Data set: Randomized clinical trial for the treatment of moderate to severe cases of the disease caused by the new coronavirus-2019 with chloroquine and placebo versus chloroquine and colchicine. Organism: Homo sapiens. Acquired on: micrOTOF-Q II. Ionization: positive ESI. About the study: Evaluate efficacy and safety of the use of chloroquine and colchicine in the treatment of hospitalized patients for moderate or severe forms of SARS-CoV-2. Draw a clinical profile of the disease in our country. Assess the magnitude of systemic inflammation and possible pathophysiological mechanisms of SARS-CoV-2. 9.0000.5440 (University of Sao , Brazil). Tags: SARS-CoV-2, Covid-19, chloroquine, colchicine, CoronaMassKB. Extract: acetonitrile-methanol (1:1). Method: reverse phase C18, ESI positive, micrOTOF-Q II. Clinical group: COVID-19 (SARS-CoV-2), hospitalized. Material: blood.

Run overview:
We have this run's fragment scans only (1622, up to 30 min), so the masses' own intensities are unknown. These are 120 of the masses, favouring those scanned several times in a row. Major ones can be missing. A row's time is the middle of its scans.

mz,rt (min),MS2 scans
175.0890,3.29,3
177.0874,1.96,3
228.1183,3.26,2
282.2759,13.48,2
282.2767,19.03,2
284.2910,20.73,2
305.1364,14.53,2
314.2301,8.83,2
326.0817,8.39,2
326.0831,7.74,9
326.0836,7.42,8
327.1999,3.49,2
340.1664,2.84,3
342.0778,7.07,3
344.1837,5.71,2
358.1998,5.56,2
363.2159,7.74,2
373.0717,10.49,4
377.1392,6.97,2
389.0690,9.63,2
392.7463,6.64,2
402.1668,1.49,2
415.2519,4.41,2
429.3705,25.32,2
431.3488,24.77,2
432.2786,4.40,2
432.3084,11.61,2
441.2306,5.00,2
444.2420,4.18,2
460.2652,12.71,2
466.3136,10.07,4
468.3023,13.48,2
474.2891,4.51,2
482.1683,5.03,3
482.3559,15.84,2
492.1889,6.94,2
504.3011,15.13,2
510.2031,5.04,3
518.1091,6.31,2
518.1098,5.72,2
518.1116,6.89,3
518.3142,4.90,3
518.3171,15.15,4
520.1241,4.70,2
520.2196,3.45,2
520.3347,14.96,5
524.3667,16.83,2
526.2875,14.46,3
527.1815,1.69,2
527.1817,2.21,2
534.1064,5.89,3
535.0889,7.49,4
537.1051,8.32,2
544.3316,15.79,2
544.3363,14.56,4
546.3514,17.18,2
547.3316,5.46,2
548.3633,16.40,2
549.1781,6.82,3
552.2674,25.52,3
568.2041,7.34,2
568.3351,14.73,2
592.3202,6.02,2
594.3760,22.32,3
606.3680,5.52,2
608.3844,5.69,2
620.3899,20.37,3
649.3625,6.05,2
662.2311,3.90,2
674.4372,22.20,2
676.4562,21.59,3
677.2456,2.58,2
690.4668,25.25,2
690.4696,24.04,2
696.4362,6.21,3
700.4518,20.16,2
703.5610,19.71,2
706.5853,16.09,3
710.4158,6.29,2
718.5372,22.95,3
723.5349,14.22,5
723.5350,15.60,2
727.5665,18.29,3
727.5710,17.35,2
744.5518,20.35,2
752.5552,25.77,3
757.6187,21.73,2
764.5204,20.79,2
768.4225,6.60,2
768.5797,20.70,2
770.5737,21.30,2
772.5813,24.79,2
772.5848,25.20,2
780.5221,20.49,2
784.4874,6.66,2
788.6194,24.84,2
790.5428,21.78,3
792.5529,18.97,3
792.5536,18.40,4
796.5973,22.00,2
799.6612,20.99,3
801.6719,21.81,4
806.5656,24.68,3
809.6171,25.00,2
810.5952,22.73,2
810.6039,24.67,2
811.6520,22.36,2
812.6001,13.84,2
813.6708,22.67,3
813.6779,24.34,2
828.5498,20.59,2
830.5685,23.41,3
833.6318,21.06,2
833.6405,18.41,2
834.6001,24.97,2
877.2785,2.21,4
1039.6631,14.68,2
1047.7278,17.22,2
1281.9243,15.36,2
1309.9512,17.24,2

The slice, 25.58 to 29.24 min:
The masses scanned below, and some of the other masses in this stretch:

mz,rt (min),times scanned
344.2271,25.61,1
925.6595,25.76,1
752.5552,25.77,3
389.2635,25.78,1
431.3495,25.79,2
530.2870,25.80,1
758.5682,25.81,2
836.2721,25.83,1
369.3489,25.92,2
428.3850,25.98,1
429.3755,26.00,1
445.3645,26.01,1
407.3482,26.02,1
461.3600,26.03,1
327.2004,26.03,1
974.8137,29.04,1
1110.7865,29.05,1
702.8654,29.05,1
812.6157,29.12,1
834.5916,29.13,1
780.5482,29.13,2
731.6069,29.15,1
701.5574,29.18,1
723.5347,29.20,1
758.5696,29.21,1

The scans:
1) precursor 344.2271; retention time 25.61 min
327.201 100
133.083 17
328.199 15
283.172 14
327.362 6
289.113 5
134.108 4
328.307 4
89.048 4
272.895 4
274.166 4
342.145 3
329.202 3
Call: Losses from the precursor: NH3 to 327.201. No confident formula. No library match.

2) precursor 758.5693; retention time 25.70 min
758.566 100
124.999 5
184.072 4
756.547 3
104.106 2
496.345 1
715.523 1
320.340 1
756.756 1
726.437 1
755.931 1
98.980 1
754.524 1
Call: Lipid: PC 34:2 (C42H80NO8P, [M+H]+).
Annotated peaks: 104.106 C5H14NO+; 124.999 C2H6O4P+; 184.072 C5H15NO4P+; 715.523 C40H76O8P+ (C2H5N lost); 758.566 C42H81NO8P+ (precursor)

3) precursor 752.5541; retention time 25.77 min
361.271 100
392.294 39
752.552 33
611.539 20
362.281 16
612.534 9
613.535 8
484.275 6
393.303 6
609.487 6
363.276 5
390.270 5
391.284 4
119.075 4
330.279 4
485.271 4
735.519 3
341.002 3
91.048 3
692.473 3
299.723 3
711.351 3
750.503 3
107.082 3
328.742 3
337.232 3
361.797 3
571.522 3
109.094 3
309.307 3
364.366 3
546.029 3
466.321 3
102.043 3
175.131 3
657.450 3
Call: Tentatively the lipid PE O-38:5 (C43H78NO7P, [M+H]+). (p = 0.58).
Annotated peaks: 361.271 C23H37O3+; 391.284 C24H39O4+; 611.539 C41H71O3+; 612.534 C40H70NO3+; 752.552 C43H79NO7P+ (precursor)

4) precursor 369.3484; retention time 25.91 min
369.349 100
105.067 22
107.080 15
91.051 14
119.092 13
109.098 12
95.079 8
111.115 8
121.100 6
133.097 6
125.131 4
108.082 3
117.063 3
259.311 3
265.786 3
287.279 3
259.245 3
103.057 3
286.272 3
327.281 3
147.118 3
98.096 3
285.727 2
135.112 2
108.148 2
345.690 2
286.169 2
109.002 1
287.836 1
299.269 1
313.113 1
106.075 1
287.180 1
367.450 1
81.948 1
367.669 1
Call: Fragments with one fitting formula: 125.131 C9H17+, 107.080 C3H11N2O2+, 98.096 C6H12N+. Formula candidates: C22H45N2O2+, score 0.13. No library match.

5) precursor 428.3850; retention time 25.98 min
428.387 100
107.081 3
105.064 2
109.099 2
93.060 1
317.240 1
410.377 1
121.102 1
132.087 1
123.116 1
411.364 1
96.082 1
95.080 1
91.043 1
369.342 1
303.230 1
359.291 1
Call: Losses from the precursor: H2O to 410.377. Fragments with one fitting formula: 121.102 C9H13+, 105.064 C3H9N2O2+, 96.082 C6H10N+. No confident formula. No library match.

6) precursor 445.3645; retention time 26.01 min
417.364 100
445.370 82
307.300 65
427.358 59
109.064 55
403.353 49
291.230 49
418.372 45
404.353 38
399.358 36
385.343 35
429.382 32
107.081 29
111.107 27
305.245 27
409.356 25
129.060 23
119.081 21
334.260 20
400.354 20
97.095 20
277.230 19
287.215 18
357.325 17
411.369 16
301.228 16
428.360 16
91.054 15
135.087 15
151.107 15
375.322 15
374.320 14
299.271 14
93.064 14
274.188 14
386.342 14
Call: Losses from the precursor: C2H2O to 403.353, CH2O2 to 399.358, C2H4O2 to 385.343. Fragments with one fitting formula: 91.054 C7H7+. No confident formula. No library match.

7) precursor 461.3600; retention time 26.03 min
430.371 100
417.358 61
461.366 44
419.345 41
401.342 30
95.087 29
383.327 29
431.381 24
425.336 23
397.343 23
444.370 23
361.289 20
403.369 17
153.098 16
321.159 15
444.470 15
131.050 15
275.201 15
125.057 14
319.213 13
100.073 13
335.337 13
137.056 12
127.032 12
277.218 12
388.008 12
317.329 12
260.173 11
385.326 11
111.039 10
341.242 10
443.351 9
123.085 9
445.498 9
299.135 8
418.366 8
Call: Losses from the precursor: 2 H2O to 425.336, C2H4O2 to 401.342, CH2O2 + H2O to 397.343. Fragments with one fitting formula: 95.087 C7H11+. No confident formula. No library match.

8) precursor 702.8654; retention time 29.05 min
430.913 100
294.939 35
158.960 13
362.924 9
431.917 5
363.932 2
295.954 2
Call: Reads as salt cluster ion. (p = 0.60)

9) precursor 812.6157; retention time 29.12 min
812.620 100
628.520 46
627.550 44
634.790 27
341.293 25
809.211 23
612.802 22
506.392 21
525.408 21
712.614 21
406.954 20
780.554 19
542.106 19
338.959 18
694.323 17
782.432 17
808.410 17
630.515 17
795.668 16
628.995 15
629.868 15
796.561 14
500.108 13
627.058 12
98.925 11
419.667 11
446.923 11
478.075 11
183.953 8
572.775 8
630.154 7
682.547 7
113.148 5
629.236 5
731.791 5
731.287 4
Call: Best ion formula, uncertain: C46H87NO8P+. A better scan would help confirm this. Much of the strong signal is not assigned to this ion.

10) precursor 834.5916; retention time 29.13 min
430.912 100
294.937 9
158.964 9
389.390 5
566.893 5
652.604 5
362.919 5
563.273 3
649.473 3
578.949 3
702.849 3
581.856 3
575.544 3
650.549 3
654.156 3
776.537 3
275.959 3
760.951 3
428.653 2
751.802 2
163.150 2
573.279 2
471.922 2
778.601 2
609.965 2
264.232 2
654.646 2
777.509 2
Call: Best ion formula, uncertain: C46H86NNaO8P+. Another ion of the same compound would help confirm this. Much of the strong signal is not assigned to this ion.

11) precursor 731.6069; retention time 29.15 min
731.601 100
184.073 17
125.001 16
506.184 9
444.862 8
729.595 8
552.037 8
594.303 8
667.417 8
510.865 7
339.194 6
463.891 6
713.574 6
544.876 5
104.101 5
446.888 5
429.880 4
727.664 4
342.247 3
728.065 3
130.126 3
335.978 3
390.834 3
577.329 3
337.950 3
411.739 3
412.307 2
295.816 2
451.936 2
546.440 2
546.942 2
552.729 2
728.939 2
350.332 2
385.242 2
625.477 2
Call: Level 3: SM 36:1;O2 | C41H83N2O6P | [M+H]+.

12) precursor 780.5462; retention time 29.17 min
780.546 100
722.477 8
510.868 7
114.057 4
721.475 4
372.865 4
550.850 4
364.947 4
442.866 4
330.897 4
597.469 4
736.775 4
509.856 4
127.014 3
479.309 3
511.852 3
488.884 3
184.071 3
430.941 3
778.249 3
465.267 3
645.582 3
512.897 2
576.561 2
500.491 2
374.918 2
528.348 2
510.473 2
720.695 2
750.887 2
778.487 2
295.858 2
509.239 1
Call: Best ion formula, uncertain: C42H80NNaO8P+. Another ion of the same compound would help confirm this.

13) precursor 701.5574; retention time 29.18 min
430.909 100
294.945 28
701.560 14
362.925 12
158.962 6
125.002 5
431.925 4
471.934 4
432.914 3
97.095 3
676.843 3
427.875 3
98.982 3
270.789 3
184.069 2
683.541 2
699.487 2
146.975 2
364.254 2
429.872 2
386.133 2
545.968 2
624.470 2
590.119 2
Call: Best ion formula, uncertain: C39H78N2O6P+. Much of the strong signal is not assigned to this ion.

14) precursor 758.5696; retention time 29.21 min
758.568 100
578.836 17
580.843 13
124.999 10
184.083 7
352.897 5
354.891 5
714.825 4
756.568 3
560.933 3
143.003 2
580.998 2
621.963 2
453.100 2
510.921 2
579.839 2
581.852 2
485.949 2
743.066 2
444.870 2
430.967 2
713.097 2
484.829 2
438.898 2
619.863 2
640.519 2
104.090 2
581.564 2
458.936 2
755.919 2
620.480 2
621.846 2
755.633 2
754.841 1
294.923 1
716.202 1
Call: Best ion formula, uncertain: C42H81NO8P+.

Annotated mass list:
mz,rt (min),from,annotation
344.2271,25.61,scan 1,unknown
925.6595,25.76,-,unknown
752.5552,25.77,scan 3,"tentatively PE O-38:5, C43H78NO7P [M+H]+"
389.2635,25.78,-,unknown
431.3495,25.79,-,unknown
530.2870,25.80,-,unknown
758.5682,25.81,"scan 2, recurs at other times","PC 34:2, C42H80NO8P [M+H]+ (perhaps background, or a peak's tail)"
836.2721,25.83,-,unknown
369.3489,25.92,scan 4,unknown
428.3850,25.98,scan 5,unknown
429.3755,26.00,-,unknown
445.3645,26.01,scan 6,unknown
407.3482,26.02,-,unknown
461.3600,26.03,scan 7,unknown
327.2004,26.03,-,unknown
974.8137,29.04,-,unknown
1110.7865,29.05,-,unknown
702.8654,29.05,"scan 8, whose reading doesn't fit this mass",unknown
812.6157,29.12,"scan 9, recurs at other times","tentatively C46H87NO8P+ (the spectrum may be mixed) (perhaps background, or a peak's tail)"
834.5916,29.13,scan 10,tentatively C46H86NNaO8P+ (the spectrum may be mixed)
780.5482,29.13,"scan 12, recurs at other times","tentatively C42H80NNaO8P+ (perhaps background, or a peak's tail)"
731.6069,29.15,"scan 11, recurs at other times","SM 36:1;O2, C41H83N2O6P [M+H]+ (perhaps background, or a peak's tail)"
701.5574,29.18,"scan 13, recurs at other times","tentatively C39H78N2O6P+ (the spectrum may be mixed) (perhaps background, or a peak's tail)"
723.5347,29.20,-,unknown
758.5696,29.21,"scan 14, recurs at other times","tentatively C42H81NO8P+ (perhaps background, or a peak's tail)"